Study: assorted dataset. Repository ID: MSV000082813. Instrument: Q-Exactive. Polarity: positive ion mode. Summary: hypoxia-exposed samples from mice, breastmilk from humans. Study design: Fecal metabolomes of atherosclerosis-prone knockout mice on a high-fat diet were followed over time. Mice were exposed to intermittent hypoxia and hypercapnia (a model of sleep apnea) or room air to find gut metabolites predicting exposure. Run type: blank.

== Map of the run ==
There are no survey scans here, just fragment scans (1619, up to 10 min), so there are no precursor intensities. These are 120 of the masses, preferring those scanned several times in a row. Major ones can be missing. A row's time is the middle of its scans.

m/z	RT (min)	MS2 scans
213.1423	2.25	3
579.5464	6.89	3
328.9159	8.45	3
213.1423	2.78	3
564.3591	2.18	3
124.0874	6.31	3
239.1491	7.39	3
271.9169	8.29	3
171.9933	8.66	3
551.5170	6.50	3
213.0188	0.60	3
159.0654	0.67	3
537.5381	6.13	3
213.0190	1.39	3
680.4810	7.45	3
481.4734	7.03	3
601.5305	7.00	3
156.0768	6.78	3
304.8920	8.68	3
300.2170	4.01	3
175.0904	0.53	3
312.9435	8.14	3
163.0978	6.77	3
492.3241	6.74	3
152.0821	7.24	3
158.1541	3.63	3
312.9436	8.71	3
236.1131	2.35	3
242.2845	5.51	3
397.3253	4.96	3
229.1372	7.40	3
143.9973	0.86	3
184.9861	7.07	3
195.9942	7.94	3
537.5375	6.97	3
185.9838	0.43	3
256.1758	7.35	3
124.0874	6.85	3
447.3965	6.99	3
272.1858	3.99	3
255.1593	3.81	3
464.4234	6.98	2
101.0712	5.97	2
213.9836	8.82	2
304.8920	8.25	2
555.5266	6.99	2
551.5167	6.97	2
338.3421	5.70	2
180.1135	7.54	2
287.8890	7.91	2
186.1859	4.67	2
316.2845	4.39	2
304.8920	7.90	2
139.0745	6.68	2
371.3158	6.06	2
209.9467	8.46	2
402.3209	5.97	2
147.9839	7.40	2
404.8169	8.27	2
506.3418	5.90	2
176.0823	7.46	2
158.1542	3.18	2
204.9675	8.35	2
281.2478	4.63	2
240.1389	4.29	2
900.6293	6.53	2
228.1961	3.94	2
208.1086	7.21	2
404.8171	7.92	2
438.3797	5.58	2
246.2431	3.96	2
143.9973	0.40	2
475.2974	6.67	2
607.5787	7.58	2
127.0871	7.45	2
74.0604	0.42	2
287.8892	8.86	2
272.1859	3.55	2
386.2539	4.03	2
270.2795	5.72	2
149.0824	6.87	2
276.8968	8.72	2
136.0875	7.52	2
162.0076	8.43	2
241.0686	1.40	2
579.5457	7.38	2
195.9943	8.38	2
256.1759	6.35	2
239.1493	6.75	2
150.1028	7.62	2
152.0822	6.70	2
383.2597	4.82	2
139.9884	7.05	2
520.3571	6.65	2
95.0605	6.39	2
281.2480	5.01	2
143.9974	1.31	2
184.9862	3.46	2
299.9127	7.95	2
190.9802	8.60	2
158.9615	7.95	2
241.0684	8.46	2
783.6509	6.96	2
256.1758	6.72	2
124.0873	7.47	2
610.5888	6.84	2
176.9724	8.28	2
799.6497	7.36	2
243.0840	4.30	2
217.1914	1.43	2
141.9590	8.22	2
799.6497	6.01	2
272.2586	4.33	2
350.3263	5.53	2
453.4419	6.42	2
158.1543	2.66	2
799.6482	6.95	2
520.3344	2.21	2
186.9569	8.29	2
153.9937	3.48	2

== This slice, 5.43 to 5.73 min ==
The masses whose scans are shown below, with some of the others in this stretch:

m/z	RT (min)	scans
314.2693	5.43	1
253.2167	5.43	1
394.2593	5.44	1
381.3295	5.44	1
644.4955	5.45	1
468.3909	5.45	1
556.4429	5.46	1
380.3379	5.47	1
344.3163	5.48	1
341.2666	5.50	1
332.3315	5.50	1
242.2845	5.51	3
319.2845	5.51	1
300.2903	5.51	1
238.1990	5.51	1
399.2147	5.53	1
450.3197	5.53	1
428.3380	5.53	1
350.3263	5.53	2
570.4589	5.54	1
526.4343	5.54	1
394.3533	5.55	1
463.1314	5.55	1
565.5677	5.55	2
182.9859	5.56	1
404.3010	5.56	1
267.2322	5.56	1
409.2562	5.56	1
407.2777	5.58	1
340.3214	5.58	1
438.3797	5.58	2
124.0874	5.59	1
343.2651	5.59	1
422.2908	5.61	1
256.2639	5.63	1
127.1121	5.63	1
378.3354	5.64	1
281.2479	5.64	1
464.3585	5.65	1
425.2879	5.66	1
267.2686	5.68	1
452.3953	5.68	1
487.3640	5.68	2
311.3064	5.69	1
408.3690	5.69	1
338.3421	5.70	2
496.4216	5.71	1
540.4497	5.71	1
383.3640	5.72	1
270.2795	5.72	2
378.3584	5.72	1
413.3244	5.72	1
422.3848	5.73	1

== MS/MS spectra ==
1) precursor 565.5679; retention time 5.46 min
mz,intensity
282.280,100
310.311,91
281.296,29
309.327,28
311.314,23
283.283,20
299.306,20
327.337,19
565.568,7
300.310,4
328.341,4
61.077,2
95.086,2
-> Likely N-[2-(hexadecanoylamino)ethyl]octadecanamide, CCCCCCCCCCCCCCCCCC(=O)NCCNC(=O)CCCCCCCCCCCCCCC or a close isomer (C36H72N2O2, [M+H]+).
Annotated peaks: 565.568 = precursor; 327.337 = C20H43N2O+; 310.311 = C20H40NO+; 309.327 = C20H41N2+; 299.306 = C18H39N2O+; 282.280 = C18H36NO+; 281.296 = C18H37N2+

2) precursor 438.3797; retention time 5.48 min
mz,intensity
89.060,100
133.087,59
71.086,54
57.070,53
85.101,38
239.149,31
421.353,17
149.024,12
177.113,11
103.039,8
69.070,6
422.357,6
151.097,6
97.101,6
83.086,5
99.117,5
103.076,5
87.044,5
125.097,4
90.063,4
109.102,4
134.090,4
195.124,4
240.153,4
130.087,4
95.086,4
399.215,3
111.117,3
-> Ion C23H52NO6+, likely [M+NH4]+ of C23H48O6; structure open.
Annotated peaks: 421.353 = C23H49O6+ loss of NH3; 239.149 = C10H23O6+; 151.097 = C6H15O4+; 125.097 = C8H13O+; 109.102 = C8H13+; 103.076 = C5H11O2+; 103.039 = C4H7O3+; 99.117 = C7H15+; 97.101 = C7H13+; 87.044 = C4H7O2+; 85.101 = C6H13+; 83.086 = C6H11+; 71.086 = C5H11+; 69.070 = C5H9+; 57.070 = C4H9+

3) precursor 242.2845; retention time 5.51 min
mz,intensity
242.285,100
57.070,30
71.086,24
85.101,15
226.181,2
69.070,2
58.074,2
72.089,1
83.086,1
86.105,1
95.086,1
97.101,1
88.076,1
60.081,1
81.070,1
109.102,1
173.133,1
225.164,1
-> The ion is C16H36N+. Likely class: Organonitrogen compounds.
Annotated peaks: 242.285 = precursor; 85.101 = C6H13+; 71.086 = C5H11+; 69.070 = C5H9+; 57.070 = C4H9+

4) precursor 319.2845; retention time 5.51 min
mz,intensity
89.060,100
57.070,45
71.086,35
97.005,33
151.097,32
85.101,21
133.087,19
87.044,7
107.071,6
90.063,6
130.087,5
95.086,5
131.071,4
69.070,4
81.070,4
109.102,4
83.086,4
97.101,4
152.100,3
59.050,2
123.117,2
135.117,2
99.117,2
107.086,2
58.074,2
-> Tentative: Triethylene Glycol Monododecyl Ether (C18H38O4, [M+H]+), CCCCCCCCCCCCOCCOCCOCCO, or a close isomer. Chain isomers are possible.
Annotated peaks: 151.097 = C6H15O4+; 107.071 = C4H11O3+; 99.117 = C7H15+; 97.101 = C7H13+; 85.101 = C6H13+; 71.086 = C5H11+; 57.070 = C4H9+

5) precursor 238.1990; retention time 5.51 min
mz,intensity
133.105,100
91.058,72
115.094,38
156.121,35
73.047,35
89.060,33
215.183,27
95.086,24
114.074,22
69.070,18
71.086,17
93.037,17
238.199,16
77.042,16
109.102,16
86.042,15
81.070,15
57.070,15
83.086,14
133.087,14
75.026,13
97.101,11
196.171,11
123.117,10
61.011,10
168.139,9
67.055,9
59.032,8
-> No confident match or formula.

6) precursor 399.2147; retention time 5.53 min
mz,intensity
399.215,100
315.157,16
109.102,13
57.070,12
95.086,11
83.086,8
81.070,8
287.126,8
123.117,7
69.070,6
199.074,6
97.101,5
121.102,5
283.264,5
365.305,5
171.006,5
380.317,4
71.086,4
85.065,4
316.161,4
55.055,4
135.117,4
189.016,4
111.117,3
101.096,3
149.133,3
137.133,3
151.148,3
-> Fragments with one fitting formula: 151.148 C11H19+, 149.133 C11H17+, 137.133 C10H17+, 135.117 C10H15+, 123.117 C9H15+, 121.102 C9H13+, 111.117 C8H15+, 109.102 C8H13+, 97.101 C7H13+, 95.086 C7H11+, 83.086 C6H11+, 81.070 C6H9+, 71.086 C5H11+, 69.070 C5H9+, 57.070 C4H9+, 55.055 C4H7+. Ranked ion formulas (unconfirmed): C17H36O8P+, score 0.24.

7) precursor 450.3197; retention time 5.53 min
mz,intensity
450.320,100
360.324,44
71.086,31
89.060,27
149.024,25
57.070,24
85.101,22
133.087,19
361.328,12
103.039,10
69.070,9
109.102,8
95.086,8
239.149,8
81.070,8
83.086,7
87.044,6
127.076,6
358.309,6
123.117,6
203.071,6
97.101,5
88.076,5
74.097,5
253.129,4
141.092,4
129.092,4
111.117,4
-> The ion is C24H45NNaO5+. Another ion of the same compound would help confirm this.
Annotated peaks: 450.320 = precursor; 360.324 = C22H43NNaO+ loss of C2H2O4; 358.309 = C22H41NNaO+ loss of C2H4O4; 149.024 = C8H5O3+; 141.092 = C8H13O2+; 129.092 = C7H13O2+; 127.076 = C7H11O2+; 123.117 = C9H15+; 111.117 = C8H15+; 109.102 = C8H13+; 103.039 = C4H7O3+; 97.101 = C7H13+; 95.086 = C7H11+; 88.076 = C4H10NO+; 87.044 = C4H7O2+; 85.101 = C6H13+; 83.086 = C6H11+; 81.070 = C6H9+; 74.097 = C4H12N+; 71.086 = C5H11+; 69.070 = C5H9+; 57.070 = C4H9+

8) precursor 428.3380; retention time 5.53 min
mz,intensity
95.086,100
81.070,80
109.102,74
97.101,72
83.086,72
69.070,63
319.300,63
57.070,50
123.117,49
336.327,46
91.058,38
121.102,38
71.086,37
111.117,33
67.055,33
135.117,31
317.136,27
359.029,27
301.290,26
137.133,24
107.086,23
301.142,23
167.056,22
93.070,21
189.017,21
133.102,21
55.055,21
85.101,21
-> The ion is C24H46NO5+.
Annotated peaks: 336.327 = C22H42NO+ loss of C2H4O4; 319.300 = C22H39O+; 301.290 = C22H37+; 137.133 = C10H17+; 135.117 = C10H15+; 133.102 = C10H13+; 123.117 = C9H15+; 121.102 = C9H13+; 111.117 = C8H15+; 109.102 = C8H13+; 107.086 = C8H11+; 97.101 = C7H13+; 95.086 = C7H11+; 93.070 = C7H9+; 85.101 = C6H13+; 83.086 = C6H11+; 81.070 = C6H9+; 71.086 = C5H11+; 69.070 = C5H9+; 67.055 = C5H7+; 57.070 = C4H9+; 55.055 = C4H7+

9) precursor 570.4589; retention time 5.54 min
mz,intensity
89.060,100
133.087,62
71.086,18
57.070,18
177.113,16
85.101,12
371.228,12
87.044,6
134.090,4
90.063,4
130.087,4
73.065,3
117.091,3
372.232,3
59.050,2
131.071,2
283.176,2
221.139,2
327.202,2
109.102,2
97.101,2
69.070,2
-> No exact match. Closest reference: Polidocanol, CCCCCCCCCCCCOCCOCCOCCOCCOCCOCCOCCOCCOCCO ([M+NH4]+ 600.4681), shifted by -30.0106 (-CH2O). Formula C29H60O9, [M+NH4]+. The link is tentative.
Annotated peaks: 327.202 = C14H31O8+; 283.176 = C12H27O7+; 221.139 = C10H21O5+; 177.113 = C8H17O4+; 133.087 = C6H13O3+; 131.071 = C6H11O3+; 117.091 = C6H13O2+; 97.101 = C7H13+; 89.060 = C4H9O2+; 87.044 = C4H7O2+; 85.101 = C6H13+; 73.065 = C4H9O+; 71.086 = C5H11+; 69.070 = C5H9+; 59.050 = C3H7O+; 57.070 = C4H9+

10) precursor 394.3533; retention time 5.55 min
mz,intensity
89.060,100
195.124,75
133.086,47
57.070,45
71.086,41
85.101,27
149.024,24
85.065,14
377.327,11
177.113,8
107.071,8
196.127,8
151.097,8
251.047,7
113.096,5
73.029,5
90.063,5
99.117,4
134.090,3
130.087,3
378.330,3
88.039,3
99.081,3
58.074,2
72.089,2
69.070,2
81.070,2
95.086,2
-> Ion C21H48NO5+, likely [M+NH4]+ of C21H44O5; structure open.
Annotated peaks: 377.327 = C21H45O5+ loss of NH3; 195.124 = C8H19O5+; 151.097 = C6H15O4+; 113.096 = C7H13O+; 107.071 = C4H11O3+; 85.101 = C6H13+; 85.065 = C5H9O+; 73.029 = C3H5O2+; 71.086 = C5H11+; 57.070 = C4H9+

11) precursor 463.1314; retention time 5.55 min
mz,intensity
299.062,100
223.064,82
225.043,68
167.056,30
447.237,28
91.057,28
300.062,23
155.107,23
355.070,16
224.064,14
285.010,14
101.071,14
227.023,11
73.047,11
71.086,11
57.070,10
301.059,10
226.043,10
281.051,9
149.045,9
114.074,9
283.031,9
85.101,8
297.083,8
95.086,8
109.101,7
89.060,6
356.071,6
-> Reads as siloxane background ion.

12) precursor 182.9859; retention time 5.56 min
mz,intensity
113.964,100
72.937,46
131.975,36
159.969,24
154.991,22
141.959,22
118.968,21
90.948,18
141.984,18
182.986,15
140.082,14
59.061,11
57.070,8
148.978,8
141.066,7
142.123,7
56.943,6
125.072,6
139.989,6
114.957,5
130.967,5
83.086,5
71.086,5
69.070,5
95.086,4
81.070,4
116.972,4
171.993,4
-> Reads as inorganic or metal-containing ion.

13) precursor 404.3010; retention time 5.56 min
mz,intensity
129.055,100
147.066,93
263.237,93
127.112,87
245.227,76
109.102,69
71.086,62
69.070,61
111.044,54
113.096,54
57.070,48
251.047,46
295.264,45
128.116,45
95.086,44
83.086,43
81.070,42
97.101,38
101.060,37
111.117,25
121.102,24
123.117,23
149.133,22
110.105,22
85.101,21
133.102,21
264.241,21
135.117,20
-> Ion C21H42NO6+, likely [M+NH4]+ of C21H38O6; structure open.
Annotated peaks: 295.264 = C19H35O2+; 263.237 = C18H31O+; 245.227 = C18H29+; 149.133 = C11H17+; 147.066 = C6H11O4+; 135.117 = C10H15+; 133.102 = C10H13+; 129.055 = C6H9O3+; 127.112 = C8H15O+; 123.117 = C9H15+; 121.102 = C9H13+; 113.096 = C7H13O+; 111.117 = C8H15+; 111.044 = C6H7O2+; 109.102 = C8H13+; 101.060 = C5H9O2+; 97.101 = C7H13+; 95.086 = C7H11+; 85.101 = C6H13+; 83.086 = C6H11+; 81.070 = C6H9+; 71.086 = C5H11+; 69.070 = C5H9+; 57.070 = C4H9+

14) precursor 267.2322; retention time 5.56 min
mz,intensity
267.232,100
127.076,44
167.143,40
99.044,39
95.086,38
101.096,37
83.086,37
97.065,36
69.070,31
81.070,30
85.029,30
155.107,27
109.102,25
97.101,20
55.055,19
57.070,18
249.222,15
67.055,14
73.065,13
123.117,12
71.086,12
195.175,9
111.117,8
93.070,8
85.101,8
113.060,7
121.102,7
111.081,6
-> The ion is C17H31O2+.
Annotated peaks: 267.232 = precursor; 249.222 = C17H29O+ loss of H2O; 195.175 = C13H23O+ loss of C4H8O; 167.143 = C11H19O+; 155.107 = C9H15O2+; 127.076 = C7H11O2+; 123.117 = C9H15+; 121.102 = C9H13+; 113.060 = C6H9O2+; 111.117 = C8H15+; 111.081 = C7H11O+; 109.102 = C8H13+; 101.096 = C6H13O+; 99.044 = C5H7O2+; 97.101 = C7H13+; 97.065 = C6H9O+; 95.086 = C7H11+; 93.070 = C7H9+; 85.101 = C6H13+; 85.029 = C4H5O2+; 83.086 = C6H11+; 81.070 = C6H9+; 73.065 = C4H9O+; 71.086 = C5H11+; 69.070 = C5H9+; 67.055 = C5H7+; 57.070 = C4H9+; 55.055 = C4H7+

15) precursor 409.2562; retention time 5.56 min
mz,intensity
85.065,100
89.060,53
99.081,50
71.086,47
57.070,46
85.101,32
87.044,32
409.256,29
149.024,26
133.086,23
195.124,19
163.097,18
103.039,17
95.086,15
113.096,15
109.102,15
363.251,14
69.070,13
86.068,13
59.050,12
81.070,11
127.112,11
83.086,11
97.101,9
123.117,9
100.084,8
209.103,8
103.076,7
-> Appears at about the same time as scan 13, and the two masses fit one molecule, C21H38O6, as [M+NH4]+ there and [M+Na]+ here. The ion is then C21H38NaO6+.
Annotated peaks: 409.256 = precursor; 363.251 = C20H36NaO4+ loss of CH2O2; 209.103 = C8H17O6+; 195.124 = C8H19O5+; 163.097 = C7H15O4+; 149.024 = C8H5O3+; 127.112 = C8H15O+; 123.117 = C9H15+; 113.096 = C7H13O+; 109.102 = C8H13+; 103.076 = C5H11O2+; 103.039 = C4H7O3+; 99.081 = C6H11O+; 97.101 = C7H13+; 95.086 = C7H11+; 87.044 = C4H7O2+; 85.101 = C6H13+; 85.065 = C5H9O+; 83.086 = C6H11+; 81.070 = C6H9+; 71.086 = C5H11+; 69.070 = C5H9+; 59.050 = C3H7O+; 57.070 = C4H9+

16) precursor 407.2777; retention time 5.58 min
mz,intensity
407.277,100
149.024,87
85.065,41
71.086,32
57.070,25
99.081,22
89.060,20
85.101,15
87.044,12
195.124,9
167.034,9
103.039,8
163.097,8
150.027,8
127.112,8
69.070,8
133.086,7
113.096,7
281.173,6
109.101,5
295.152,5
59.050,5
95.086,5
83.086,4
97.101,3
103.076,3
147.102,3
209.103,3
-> Fragments with one fitting formula: 133.086 C6H13O3+, 127.112 C8H15O+, 109.101 C8H13+, 103.039 C4H7O3+, 95.086 C7H11+, 89.060 C4H9O2+, 87.044 C4H7O2+, 85.101 C6H13+, 71.086 C5H11+, 69.070 C5H9+, 59.050 C3H7O+, 57.070 C4H9+. Often a marker: 89.060 (polyethylene glycol unit); isomers are possible. Ranked ion formulas (unconfirmed): C24H39O5+, score 0.28.

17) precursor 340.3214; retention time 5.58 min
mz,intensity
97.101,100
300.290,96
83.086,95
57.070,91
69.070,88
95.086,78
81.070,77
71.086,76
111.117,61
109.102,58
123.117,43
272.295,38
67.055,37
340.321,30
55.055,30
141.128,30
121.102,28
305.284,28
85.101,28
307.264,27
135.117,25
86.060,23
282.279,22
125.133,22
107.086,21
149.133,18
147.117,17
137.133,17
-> The ion is C21H42NO2+.
Annotated peaks: 340.321 = precursor; 305.284 = C21H37O+ loss of H2O + NH3; 300.290 = C18H38NO2+ loss of C3H4; 282.279 = C18H36NO+ loss of C3H6O; 272.295 = C17H38NO+ loss of C4H4O; 149.133 = C11H17+; 147.117 = C11H15+; 141.128 = C9H17O+; 137.133 = C10H17+; 135.117 = C10H15+; 125.133 = C9H17+; 123.117 = C9H15+; 121.102 = C9H13+; 111.117 = C8H15+; 109.102 = C8H13+; 107.086 = C8H11+; 97.101 = C7H13+; 95.086 = C7H11+; 86.060 = C4H8NO+; 85.101 = C6H13+; 83.086 = C6H11+; 81.070 = C6H9+; 71.086 = C5H11+; 69.070 = C5H9+; 67.055 = C5H7+; 57.070 = C4H9+; 55.055 = C4H7+

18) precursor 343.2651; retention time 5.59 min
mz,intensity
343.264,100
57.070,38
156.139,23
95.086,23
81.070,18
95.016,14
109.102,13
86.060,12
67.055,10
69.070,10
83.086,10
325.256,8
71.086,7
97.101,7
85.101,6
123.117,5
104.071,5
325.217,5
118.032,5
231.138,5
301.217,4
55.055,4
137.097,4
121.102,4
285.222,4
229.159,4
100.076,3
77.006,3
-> Neutral losses: H2O to 325.256, C3H6 to 301.217. Fragments with one fitting formula: 137.097 C9H13O+, 123.117 C9H15+, 121.102 C9H13+, 109.102 C8H13+, 104.071 C4H10NO2+, 97.101 C7H13+, 95.086 C7H11+, 86.060 C4H8NO+, 85.101 C6H13+, 83.086 C6H11+, 81.070 C6H9+, 71.086 C5H11+, 69.070 C5H9+, 67.055 C5H7+, 57.070 C4H9+, 55.055 C4H7+.

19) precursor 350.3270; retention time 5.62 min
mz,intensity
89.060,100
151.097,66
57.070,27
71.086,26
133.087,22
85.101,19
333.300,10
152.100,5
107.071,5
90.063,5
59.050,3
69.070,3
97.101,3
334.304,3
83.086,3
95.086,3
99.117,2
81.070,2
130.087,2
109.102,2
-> [M+NH4]+ of C19H40O4; a weak lead is 2-[2-(2-tridecoxyethoxy)ethoxy]ethanol, CCCCCCCCCCCCCOCCOCCOCCO or something close to it. Likely class: Organooxygen compounds.
Annotated peaks: 333.300 = C19H41O4+ loss of NH3; 151.097 = C6H15O4+; 107.071 = C4H11O3+; 85.101 = C6H13+; 71.086 = C5H11+; 57.070 = C4H9+

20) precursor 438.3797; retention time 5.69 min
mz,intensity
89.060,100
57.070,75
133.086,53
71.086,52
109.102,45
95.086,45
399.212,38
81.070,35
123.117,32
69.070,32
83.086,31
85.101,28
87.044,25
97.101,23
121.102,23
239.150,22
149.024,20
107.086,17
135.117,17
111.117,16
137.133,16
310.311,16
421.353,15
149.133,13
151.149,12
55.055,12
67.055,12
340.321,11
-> Ion C23H52NO6+, likely [M+NH4]+ of C23H48O6; structure open. Likely class: Organooxygen compounds.
Candidates for C23H48O6 [M+NH4]+, with the chance of each: 2-[2-[2-[2-(2-tridecoxyethoxy)ethoxy]ethoxy]ethoxy]ethanol, CCCCCCCCCCCCCOCCOCCOCCOCCOCCO, p=0.29; none of these, p=0.71
Annotated peaks: 421.353 = C23H49O6+ loss of NH3; 340.321 = C21H42NO2+; 310.311 = C20H40NO+; 239.150 = C10H23O6+; 151.149 = C11H19+; 149.133 = C11H17+; 137.133 = C10H17+; 135.117 = C10H15+; 123.117 = C9H15+; 121.102 = C9H13+; 111.117 = C8H15+; 109.102 = C8H13+; 107.086 = C8H11+; 97.101 = C7H13+; 95.086 = C7H11+; 87.044 = C4H7O2+; 85.101 = C6H13+; 83.086 = C6H11+; 81.070 = C6H9+; 71.086 = C5H11+; 69.070 = C5H9+; 67.055 = C5H7+; 57.070 = C4H9+; 55.055 = C4H7+

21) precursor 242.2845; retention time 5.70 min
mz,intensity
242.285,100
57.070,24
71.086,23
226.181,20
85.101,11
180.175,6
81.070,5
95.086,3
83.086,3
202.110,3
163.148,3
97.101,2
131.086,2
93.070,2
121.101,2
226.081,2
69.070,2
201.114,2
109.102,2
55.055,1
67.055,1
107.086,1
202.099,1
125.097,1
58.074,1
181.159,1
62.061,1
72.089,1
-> The ion is C16H36N+.
Annotated peaks: 242.285 = precursor; 97.101 = C7H13+; 85.101 = C6H13+; 83.086 = C6H11+; 71.086 = C5H11+; 69.070 = C5H9+; 57.070 = C4H9+; 55.055 = C4H7+

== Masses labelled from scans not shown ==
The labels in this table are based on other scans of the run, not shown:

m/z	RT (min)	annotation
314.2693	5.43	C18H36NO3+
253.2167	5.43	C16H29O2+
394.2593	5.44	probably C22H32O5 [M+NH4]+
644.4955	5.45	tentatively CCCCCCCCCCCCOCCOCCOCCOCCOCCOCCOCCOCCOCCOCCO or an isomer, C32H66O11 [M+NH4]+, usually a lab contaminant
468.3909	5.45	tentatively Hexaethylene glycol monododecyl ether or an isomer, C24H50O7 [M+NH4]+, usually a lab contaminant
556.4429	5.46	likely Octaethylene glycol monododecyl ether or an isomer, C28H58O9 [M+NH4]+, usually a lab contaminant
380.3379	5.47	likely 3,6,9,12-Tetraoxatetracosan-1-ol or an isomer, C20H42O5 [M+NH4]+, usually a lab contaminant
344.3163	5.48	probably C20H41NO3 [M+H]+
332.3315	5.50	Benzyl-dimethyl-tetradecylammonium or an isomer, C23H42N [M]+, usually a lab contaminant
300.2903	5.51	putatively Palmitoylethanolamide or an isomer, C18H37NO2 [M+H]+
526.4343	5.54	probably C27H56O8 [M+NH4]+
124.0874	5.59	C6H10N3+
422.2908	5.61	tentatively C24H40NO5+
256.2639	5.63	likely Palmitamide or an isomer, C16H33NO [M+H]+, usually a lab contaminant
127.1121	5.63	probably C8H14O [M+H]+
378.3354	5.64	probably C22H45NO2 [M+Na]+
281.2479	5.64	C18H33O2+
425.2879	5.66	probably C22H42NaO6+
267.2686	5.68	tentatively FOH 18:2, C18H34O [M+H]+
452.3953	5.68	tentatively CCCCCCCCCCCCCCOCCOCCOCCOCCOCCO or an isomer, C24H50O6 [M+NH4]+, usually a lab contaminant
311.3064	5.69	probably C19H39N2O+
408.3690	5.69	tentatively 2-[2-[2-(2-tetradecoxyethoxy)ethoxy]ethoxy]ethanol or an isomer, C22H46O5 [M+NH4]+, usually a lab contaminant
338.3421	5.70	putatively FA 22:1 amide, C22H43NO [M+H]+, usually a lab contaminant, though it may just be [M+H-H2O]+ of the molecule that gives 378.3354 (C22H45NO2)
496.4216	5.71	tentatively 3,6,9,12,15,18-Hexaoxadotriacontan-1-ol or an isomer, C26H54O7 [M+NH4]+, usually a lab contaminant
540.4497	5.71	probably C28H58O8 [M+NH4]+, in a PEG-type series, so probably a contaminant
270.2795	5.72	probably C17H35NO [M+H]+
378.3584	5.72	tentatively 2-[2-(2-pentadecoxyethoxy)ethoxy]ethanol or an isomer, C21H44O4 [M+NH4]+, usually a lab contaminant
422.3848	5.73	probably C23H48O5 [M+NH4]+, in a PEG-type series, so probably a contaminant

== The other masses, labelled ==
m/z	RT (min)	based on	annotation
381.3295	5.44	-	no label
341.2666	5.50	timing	probably [M+Na]+ of the molecule that gives 319.2845 (tentatively Triethylene Glycol Monododecyl Ether or an isomer), usually a lab contaminant
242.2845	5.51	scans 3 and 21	C16H36N+
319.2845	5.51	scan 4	tentatively Triethylene Glycol Monododecyl Ether or an isomer, C18H38O4 [M+H]+, usually a lab contaminant
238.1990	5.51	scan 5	no label
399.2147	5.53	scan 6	no label
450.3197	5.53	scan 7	probably C24H45NNaO5+
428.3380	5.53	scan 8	C24H46NO5+
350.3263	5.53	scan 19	tentatively 2-[2-(2-tridecoxyethoxy)ethoxy]ethanol or an isomer, C19H40O4 [M+NH4]+, usually a lab contaminant
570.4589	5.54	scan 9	probably C29H60O9 [M+NH4]+
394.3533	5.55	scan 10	probably C21H44O5 [M+NH4]+
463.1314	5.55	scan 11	probably a siloxane background ion
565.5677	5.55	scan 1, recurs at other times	likely N-[2-(hexadecanoylamino)ethyl]octadecanamide or an isomer, C36H72N2O2 [M+H]+, usually a lab contaminant (perhaps background, or a peak's tail)
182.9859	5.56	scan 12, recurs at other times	probably an inorganic or metal-containing ion (perhaps background, or a peak's tail)
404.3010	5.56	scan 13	probably C21H38O6 [M+NH4]+
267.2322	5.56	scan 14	C17H31O2+
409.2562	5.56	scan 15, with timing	probably [M+Na]+ of the molecule that gives 404.3010 (C21H38O6)
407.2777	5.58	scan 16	no label
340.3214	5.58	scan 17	C21H42NO2+
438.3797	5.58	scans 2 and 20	probably C23H48O6 [M+NH4]+
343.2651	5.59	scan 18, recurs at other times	no label (perhaps background, or a peak's tail)
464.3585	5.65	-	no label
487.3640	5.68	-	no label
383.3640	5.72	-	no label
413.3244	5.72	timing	probably [M+Na]+ of the molecule that gives 408.3690 (C22H46O5), usually a lab contaminant

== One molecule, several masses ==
- At 5.51 min, 2 masses probably come from one molecule, tentatively Triethylene Glycol Monododecyl Ether or an isomer (C18H38O4), usually a lab contaminant: 319.2845 [M+H]+ and 341.2666 [M+Na]+.
- At 5.56 min, 2 masses probably come from one molecule, C21H38O6: 404.3010 [M+NH4]+ and 409.2562 [M+Na]+.
- At 5.69 min, 2 masses probably come from one molecule, tentatively 2-[2-[2-(2-tetradecoxyethoxy)ethoxy]ethoxy]ethanol or an isomer (C22H46O5), usually a lab contaminant: 408.3690 [M+NH4]+ and 413.3244 [M+Na]+.